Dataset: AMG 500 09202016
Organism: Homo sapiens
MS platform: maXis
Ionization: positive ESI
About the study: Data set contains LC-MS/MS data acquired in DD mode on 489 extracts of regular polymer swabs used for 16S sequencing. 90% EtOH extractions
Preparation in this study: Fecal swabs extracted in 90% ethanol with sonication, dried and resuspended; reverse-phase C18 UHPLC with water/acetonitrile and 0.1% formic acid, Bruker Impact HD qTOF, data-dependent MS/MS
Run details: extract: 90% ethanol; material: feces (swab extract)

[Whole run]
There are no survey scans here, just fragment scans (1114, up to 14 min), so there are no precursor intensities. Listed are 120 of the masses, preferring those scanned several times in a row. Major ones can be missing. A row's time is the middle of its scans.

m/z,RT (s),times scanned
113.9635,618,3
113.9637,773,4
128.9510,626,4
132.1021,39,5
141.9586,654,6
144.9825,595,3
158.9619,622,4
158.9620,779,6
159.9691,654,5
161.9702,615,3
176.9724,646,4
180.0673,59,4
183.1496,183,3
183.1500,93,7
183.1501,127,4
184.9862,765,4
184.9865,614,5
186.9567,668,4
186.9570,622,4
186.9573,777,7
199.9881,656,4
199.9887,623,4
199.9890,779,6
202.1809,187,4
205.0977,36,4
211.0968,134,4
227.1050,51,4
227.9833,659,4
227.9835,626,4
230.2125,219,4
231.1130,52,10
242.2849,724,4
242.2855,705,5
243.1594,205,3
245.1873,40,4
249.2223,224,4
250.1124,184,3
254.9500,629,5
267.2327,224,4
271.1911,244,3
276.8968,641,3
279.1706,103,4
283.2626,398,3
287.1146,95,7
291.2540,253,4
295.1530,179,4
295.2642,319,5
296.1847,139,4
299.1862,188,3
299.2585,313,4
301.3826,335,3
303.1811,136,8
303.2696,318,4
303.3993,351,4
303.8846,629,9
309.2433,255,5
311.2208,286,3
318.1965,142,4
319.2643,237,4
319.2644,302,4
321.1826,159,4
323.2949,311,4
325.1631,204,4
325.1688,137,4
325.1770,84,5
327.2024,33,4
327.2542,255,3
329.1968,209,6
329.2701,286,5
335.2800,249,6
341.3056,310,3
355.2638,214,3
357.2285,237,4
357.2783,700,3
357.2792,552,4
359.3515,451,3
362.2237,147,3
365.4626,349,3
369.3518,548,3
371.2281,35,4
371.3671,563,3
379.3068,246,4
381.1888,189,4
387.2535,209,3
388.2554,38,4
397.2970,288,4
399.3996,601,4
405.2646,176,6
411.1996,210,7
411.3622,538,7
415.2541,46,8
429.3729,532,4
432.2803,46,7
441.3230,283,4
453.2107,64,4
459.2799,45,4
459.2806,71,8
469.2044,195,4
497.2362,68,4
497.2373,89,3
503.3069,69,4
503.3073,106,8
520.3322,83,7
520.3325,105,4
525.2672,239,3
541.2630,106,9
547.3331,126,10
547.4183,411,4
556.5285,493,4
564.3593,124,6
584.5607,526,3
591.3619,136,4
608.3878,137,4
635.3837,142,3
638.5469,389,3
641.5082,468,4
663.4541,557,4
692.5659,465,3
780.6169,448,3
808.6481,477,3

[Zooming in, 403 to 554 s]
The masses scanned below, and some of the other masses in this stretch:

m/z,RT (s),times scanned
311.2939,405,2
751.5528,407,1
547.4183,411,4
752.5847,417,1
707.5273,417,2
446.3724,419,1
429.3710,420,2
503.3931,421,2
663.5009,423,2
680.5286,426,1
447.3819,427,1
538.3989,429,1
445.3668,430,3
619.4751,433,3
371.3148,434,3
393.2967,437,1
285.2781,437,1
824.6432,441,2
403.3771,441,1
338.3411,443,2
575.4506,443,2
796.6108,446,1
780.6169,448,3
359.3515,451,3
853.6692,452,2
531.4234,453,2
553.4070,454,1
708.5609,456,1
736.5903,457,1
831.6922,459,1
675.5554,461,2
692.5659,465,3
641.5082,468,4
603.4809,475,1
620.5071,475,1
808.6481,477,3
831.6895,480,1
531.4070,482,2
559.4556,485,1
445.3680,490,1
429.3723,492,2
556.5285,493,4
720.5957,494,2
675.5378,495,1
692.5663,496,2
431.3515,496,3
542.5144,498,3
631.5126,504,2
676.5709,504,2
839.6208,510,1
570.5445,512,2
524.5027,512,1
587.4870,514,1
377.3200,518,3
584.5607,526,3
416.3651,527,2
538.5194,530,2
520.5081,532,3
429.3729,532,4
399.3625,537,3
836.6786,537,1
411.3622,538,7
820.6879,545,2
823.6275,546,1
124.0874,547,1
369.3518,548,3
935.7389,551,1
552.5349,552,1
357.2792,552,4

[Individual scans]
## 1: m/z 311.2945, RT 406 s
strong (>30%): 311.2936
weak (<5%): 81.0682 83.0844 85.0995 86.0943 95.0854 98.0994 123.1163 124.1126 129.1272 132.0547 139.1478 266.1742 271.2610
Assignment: Likely formula C20H38O2 ([M+H]+, ion C20H39O2+).

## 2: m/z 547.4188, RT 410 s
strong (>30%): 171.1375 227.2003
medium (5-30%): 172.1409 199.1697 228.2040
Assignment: Tentatively CCCCCCCCCCCC(=O)OCCOCCOCCOCCOCCOC(=O)CCCCCCC or a related isomer (C30H58O8, [M+H]+).

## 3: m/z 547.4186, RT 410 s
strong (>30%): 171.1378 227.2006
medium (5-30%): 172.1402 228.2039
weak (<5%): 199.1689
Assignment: Tentatively CCCCCCCCCCCC(=O)OCCOCCOCCOCCOCCOC(=O)CCCCCCC or a related isomer (C30H58O8, [M+H]+).

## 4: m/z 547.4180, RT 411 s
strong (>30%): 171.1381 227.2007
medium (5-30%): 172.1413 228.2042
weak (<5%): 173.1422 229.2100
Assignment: Tentatively CCCCCCCCCCCC(=O)OCCOCCOCCOCCOCCOC(=O)CCCCCCC or a related isomer (C30H58O8, [M+H]+). Class: Glycerolipids.

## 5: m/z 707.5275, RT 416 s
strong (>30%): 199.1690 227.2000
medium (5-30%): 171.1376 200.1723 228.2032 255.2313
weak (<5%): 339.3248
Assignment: [M+H]+ of C38H74O11; probably CCCCCCCCCCCC(=O)OCCOCCOCCOCCOCCOCCOCCOCCOC(=O)CCCCCCCCC or a near isomer.

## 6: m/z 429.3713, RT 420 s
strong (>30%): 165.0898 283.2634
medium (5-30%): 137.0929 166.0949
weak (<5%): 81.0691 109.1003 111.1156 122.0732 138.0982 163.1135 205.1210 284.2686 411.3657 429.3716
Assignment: Peaks explained: 283.2634 C18H35O2+, 165.0898 C10H13O2+. Likely formula C29H48O2 ([M+H]+, ion C29H49O2+).
Chance of each structure for C29H48O2 [M+H]+:
  Cc1c(C)c2c(c(C)c1O)CCC(C)(C=CCC(C)CCCC(C)CCCC(C)C)O2, p=19%
  Cc1c(C)c2c(c(C)c1O)CCC(C)(CCCC(C)CCCC(C)CCC1CC1C)O2, p=5%
  C=C(C)C(CCC(C)CCCC(C)C)CCC1(C)CCc2c(C)c(O)c(C)c(C)c2O1, p=4%
  CCCCCCCCCCCCCC=CCC1(C)CCc2c(C)c(O)c(C)c(C)c2O1, p=3%
  something else, p=69%

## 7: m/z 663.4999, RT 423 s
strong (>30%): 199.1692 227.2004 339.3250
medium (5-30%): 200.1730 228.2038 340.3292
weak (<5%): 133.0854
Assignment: Ion formula probably C36H71O10+. This ion alone may not settle the call.

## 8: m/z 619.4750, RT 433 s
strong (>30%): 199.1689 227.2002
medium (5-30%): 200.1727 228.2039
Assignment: [M+H]+ of C34H66O9; probably CCCCCCCCCCCC(=O)OCCOCCOCCOCCOCCOCCOC(=O)CCCCCCCCC or a near isomer.

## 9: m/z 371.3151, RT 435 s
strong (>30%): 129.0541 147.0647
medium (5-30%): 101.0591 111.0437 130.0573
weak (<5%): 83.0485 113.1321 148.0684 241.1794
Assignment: Di(2-ethylhexyl) adipate, C22H42O4, [M+H]+, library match (level 2). SMILES CCCCC(CC)COC(=O)CCCCC(=O)OCC(CC)CCCC

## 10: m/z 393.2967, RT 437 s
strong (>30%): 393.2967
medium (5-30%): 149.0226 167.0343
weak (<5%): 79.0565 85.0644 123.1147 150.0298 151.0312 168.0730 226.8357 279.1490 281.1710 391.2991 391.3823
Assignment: Elutes with scan 9, and together they fit one molecule, C22H42O4, as [M+H]+ there and [M+Na]+ here. Without that clue: Likely formula C24H40O4 ([M+H]+, ion C24H41O4+). A better scan would help confirm this.

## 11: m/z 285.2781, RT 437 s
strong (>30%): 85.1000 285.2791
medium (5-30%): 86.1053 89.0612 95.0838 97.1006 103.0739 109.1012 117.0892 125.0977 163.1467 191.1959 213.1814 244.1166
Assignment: Fragment formulas: 109.1012 C8H13+, 97.1006 C7H13+, 85.1000 C6H13+. The ion is C18H37O2+.

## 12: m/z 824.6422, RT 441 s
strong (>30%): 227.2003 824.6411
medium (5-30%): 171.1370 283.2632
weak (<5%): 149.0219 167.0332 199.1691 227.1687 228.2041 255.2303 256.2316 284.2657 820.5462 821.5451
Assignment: Likely formula C44H86O12 ([M+NH4]+, ion C44H90NO12+).
Chance of each structure for C44H86O12 [M+NH4]+:
  CCCCCCCCCCCCCC(=O)OCCOCCOCCOCCOCCOCCOCCOCCOCCOC(=O)CCCCCCCCCCC (in silico), p=19%
  something else, p=81%

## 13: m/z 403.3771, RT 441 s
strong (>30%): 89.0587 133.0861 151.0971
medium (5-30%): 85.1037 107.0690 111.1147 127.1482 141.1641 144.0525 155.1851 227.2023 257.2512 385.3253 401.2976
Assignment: Tentatively 2-[2-(2-octadecoxyethoxy)ethoxy]ethanol, CCCCCCCCCCCCCCCCCCOCCOCCOCCO or a related isomer (C24H50O4, [M+H]+).

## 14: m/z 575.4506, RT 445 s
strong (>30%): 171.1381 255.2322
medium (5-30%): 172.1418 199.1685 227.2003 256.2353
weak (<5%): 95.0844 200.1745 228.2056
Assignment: Ion formula probably C32H63O8+.
Chance of each structure for C32H62O8 [M+H]+:
  CCCCCCCCCCCCCC(=O)OCCOCCOCCOCCOCCOC(=O)CCCCCCC (in silico), p=16%
  something else, p=84%

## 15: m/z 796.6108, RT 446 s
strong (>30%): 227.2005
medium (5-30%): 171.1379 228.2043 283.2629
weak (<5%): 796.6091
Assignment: Fragments: 283.2629 C18H35O2+, 227.2005 C14H27O2+, 171.1379 C10H19O2+. Tentatively CCCCCCCCCCCC(=O)OCCOCCOCCOCCOCCOCCOCCOCCOCCOC(=O)CCCCCCCCCCC or a related isomer (C42H82O12, [M+NH4]+).

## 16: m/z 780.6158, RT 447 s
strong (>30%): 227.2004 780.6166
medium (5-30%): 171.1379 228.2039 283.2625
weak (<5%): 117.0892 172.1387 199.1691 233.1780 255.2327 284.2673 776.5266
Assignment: Ion formula probably C42H86NO11+.
Chance of each structure for C42H82O11 [M+NH4]+:
  CCCCCCCCCCCCCC(=O)OCCOCCOCCOCCOCCOCCOCCOCCOC(=O)CCCCCCCCCCC (in silico), p=14%
  something else, p=86%

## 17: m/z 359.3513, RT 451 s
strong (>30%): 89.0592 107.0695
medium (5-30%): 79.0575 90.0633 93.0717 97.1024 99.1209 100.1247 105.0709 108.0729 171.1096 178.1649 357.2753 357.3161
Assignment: Ion formula probably C22H47O3+. A better scan would help confirm this.
Chance of each structure for C22H46O3 [M+H]+:
  2-(2-octadecoxyethoxy)ethanol, CCCCCCCCCCCCCCCCCCOCCOCCO, p=11%
  2-methoxy-3-octadecoxypropan-1-ol, CCCCCCCCCCCCCCCCCCOCC(CO)OC, p=10%
  2-[2-(16-methylheptadecoxy)ethoxy]ethanol, CC(C)CCCCCCCCCCCCCCCOCCOCCO, p=6%
  1-methoxy-3-octadecoxypropan-2-ol, CCCCCCCCCCCCCCCCCCOCC(O)COC, p=6%
  something else, p=67%

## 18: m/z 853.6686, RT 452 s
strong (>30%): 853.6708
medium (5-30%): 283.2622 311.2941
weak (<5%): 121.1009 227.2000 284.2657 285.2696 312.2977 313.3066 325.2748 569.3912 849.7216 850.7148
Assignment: Tentatively CCCCCCCCCCCCCCCCCC(=O)OCCOCCOCCOCCOCCOCCOCCOC(=O)CCCCCCCCCCCCCCC or a related isomer (C48H94O10, [M+Na]+). This ion alone may not settle the call.

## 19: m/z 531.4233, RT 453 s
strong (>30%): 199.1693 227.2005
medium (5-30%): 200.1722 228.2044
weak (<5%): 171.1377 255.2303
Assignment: Ion formula probably C30H59O7+.
Chance of each structure for C30H58O7 [M+H]+:
  CCCCCCCCCCCC(=O)OCCOCCOCCOCCOC(=O)CCCCCCCCC, p=48%
  something else, p=52%

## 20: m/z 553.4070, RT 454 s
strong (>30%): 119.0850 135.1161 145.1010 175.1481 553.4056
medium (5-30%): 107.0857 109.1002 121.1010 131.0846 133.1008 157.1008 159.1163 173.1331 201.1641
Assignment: Fragment formulas: 145.1010 C11H13+, 119.0850 C9H11+. Ion C39H53O2+; neutral C39H52O2, RDBE 14; structure open.

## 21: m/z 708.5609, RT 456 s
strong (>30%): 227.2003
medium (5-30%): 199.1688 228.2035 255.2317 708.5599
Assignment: Tentatively CCCCCCCCCCCC(=O)OCCOCCOCCOCCOCCOCCOCCOC(=O)CCCCCCCCCCC or a related isomer (C38H74O10, [M+NH4]+).

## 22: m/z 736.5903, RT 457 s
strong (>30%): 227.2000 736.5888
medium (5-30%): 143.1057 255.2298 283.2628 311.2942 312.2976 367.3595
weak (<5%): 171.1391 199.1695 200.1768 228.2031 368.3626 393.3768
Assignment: Small ions: 171.1391 C10H19O2+. No formula scored well. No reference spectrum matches.

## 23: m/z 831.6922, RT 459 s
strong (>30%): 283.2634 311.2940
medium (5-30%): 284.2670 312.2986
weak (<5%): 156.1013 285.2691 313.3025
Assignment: Ion formula probably C48H95O10+. This ion alone may not settle the call.

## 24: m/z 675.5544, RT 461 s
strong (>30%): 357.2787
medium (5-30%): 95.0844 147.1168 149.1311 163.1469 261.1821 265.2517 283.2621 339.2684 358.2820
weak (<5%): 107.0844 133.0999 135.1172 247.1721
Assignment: Fragment formulas: 357.2787 C24H37O2+, 339.2684 C24H35O+, 283.2621 C18H35O2+. Likely formula C42H74O6 ([M+H]+, ion C42H75O6+). Class: Steroids and steroid derivatives.
Chance of each structure for C42H74O6 [M+H]+:
  CCCCCCC(O)CCCCCCCCCCC(=O)OC1CCC2(C)C(CCC3C2CC(O)C2(C)C(C(C)CCC(=O)O)CCC32)C1 (in silico), p=8%
  CCCCCCC(O)CCCCCCCCCCC(=O)OC1CCC2(C)C(C1)CC(O)C1C2CCC2(C)C(C(C)CCC(=O)O)CCC12 (in silico), p=6%
  something else, p=86%

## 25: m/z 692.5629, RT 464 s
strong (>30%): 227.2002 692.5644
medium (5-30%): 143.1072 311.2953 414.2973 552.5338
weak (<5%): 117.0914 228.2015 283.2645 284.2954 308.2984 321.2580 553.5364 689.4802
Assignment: Tentative formulas, best first: C38H79NO7P+, score 0.27. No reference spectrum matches.

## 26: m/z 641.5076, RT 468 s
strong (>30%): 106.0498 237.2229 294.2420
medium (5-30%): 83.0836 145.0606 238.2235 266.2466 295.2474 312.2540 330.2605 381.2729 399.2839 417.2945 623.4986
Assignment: Mass differences fit H2O to 623.4986. Likely formula C36H68N2O7 ([M+H]+, ion C36H69N2O7+). Class: Carboxylic acids and derivatives.
Chance of each structure for C36H68N2O7 [M+H]+:
  Topostin D (D640), CCCCCCCCCCCCCC(CC(=O)NCC(=O)NC(CO)C(=O)O)OC(=O)CCCCCCCCCCCC(C)C, p=21%
  CC(C)CCCCCCCCCCCC(=O)OC(CCCCCCCCCCC(C)C)CC(=O)NCC(=O)NC(CO)C(=O)O, p=20%
  NAGlySer 15:0/16:0, CCCCCCCCCCCCCCC(=O)OC(CCCCCCCC)CCCCCCC(=O)NCC(=O)NC(CO)C(=O)O, p=13%
  something else, p=46%

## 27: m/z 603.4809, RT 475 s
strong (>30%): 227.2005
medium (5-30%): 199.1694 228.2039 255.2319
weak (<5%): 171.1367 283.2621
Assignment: Ion formula probably C34H67O8+. This ion alone may not settle the call.

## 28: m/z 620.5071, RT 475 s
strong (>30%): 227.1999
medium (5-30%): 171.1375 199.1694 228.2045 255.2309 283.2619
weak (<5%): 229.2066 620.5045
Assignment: Peaks explained: 255.2309 C16H31O2+, 227.1999 C14H27O2+, 199.1694 C12H23O2+, 171.1375 C10H19O2+. Tentatively CCCCCCCCCCCC(=O)OCCOCCOCCOCCOCCOC(=O)CCCCCCCCCCC or a related isomer (C34H66O8, [M+NH4]+).

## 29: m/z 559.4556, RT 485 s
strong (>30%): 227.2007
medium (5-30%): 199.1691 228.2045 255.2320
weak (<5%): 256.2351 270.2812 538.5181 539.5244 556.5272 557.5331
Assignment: Tentatively CCCCCCCCCCCC(=O)OCCOCCOCCOCCOC(=O)CCCCCCCCCCC or a related isomer (C32H62O7, [M+H]+). A better scan would help confirm this.

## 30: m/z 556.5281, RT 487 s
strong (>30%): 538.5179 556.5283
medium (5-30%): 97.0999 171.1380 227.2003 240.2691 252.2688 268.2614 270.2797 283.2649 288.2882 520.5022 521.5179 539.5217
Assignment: Likely formula C34H69NO4 ([M+H]+, ion C34H70NO4+). Class: Sphingolipids.

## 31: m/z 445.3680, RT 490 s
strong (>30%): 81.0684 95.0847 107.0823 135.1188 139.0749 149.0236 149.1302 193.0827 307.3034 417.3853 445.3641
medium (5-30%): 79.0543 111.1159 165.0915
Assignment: The ion is C29H49O3+. A better scan would help confirm this. Much of the strong signal is not assigned to this ion.

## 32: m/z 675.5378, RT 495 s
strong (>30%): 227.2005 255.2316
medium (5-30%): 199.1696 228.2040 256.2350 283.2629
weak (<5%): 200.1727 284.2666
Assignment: Ion formula probably C38H75O9+. This ion alone may not settle the call.

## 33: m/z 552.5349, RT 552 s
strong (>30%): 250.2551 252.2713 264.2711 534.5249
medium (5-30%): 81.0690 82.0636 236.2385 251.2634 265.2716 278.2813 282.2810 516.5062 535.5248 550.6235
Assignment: [M+H]+ of Cer 35:1;O2, C35H69NO3 (rule-based lipid annotation).

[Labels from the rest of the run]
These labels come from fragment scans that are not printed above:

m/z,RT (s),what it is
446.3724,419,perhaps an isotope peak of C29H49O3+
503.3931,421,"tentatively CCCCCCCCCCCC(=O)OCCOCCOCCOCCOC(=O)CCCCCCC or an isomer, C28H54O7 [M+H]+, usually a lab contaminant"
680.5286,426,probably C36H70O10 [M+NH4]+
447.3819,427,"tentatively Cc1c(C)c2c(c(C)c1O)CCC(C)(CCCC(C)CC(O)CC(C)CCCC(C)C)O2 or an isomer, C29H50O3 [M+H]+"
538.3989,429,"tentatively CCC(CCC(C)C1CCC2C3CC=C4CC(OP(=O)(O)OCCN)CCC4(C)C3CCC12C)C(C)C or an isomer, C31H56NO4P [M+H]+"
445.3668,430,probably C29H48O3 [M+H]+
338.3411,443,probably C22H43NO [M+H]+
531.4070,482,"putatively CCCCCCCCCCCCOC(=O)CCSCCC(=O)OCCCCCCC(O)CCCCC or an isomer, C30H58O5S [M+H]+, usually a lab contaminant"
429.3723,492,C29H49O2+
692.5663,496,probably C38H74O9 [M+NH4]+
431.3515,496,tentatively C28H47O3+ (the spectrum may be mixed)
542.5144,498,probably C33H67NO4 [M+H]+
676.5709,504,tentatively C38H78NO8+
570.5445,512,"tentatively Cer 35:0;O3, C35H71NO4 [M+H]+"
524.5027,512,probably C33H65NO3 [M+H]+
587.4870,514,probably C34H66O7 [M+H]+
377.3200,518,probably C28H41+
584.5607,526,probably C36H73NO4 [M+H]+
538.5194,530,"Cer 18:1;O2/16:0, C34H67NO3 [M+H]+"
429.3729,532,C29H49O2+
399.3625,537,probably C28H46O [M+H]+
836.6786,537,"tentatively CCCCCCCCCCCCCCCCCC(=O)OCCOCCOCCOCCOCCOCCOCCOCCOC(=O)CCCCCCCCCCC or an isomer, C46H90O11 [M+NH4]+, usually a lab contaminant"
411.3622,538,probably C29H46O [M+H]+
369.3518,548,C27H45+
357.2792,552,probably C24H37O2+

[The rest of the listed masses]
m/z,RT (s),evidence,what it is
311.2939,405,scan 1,probably C20H38O2 [M+H]+
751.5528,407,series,"likely a PEG-type polymer or detergent, in a series 44.026 Da apart in neutral mass"
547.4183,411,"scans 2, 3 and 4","tentatively CCCCCCCCCCCC(=O)OCCOCCOCCOCCOCCOC(=O)CCCCCCC or an isomer, C30H58O8 [M+H]+, usually a lab contaminant"
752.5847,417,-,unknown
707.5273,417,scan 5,"likely CCCCCCCCCCCC(=O)OCCOCCOCCOCCOCCOCCOCCOCCOC(=O)CCCCCCCCC or an isomer, C38H74O11 [M+H]+, usually a lab contaminant"
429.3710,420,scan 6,probably C29H48O2 [M+H]+
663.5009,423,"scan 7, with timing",probably [M+H]+ of the molecule that gives 680.5286 (C36H70O10)
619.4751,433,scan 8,"likely CCCCCCCCCCCC(=O)OCCOCCOCCOCCOCCOCCOC(=O)CCCCCCCCC or an isomer, C34H66O9 [M+H]+, usually a lab contaminant"
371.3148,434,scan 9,"putatively Di(2-ethylhexyl) adipate, C22H42O4 [M+H]+, usually a lab contaminant"
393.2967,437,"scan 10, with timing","probably C24H40O4 [M+H]+, though it may just be [M+Na]+ of the molecule that gives 371.3148 (putatively Di(2-ethylhexyl) adipate), usually a lab contaminant"
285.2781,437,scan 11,probably C18H37O2+
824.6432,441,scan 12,probably C44H86O12 [M+NH4]+
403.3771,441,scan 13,"tentatively 2-[2-(2-octadecoxyethoxy)ethoxy]ethanol or an isomer, C24H50O4 [M+H]+, usually a lab contaminant"
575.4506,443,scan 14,"tentatively C32H63O8+, in a PEG-type series, so probably a contaminant"
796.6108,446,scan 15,"tentatively CCCCCCCCCCCC(=O)OCCOCCOCCOCCOCCOCCOCCOCCOCCOC(=O)CCCCCCCCCCC or an isomer, C42H82O12 [M+NH4]+, usually a lab contaminant"
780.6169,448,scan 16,tentatively C42H86NO11+
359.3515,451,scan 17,tentatively C22H47O3+
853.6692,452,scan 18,"tentatively CCCCCCCCCCCCCCCCCC(=O)OCCOCCOCCOCCOCCOCCOCCOC(=O)CCCCCCCCCCCCCCC or an isomer, C48H94O10 [M+Na]+, usually a lab contaminant"
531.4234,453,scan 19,"tentatively C30H59O7+, in a PEG-type series, so probably a contaminant"
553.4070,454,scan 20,C39H53O2+
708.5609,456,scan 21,"tentatively CCCCCCCCCCCC(=O)OCCOCCOCCOCCOCCOCCOCCOC(=O)CCCCCCCCCCC or an isomer, C38H74O10 [M+NH4]+, usually a lab contaminant"
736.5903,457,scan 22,unknown
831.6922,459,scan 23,tentatively C48H95O10+
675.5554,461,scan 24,probably C42H74O6 [M+H]+
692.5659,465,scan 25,unknown
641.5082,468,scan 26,probably C36H68N2O7 [M+H]+
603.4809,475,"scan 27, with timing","probably [M+H]+ of the molecule that gives 620.5071 (C34H66O8), usually a lab contaminant"
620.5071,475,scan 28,"tentatively CCCCCCCCCCCC(=O)OCCOCCOCCOCCOCCOC(=O)CCCCCCCCCCC or an isomer, C34H66O8 [M+NH4]+, usually a lab contaminant"
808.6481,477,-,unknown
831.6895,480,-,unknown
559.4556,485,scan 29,"tentatively CCCCCCCCCCCC(=O)OCCOCCOCCOCCOC(=O)CCCCCCCCCCC or an isomer, C32H62O7 [M+H]+, usually a lab contaminant"
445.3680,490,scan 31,probably C29H49O3+ (the spectrum may be mixed)
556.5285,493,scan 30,probably C34H69NO4 [M+H]+
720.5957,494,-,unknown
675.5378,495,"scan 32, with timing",probably [M+H]+ of the molecule that gives 692.5663 (C38H74O9)
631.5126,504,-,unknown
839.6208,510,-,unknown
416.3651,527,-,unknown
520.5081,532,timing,probably [M+H-H2O]+ of the molecule that gives 538.5194 (Cer 18:1;O2/16:0)
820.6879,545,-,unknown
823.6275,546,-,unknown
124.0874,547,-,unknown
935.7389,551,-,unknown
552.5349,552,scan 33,"Cer 35:1;O2, C35H69NO3 [M+H]+"

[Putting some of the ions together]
- At 426 s, 2 masses probably come from one molecule, C36H70O10: 680.5286 [M+NH4]+ and 663.5009 [M+H]+.
- At 475 s, 2 masses probably come from one molecule, tentatively CCCCCCCCCCCC(=O)OCCOCCOCCOCCOCCOC(=O)CCCCCCCCCCC or an isomer (C34H66O8), usually a lab contaminant: 620.5071 [M+NH4]+ and 603.4809 [M+H]+.
- At 496 s, 2 masses probably come from one molecule, C38H74O9: 692.5663 [M+NH4]+ and 675.5378 [M+H]+.
- At 530 s, 2 masses probably come from one molecule, Cer 18:1;O2/16:0 (C34H67NO3): 538.5194 [M+H]+ and 520.5081 [M+H-H2O]+.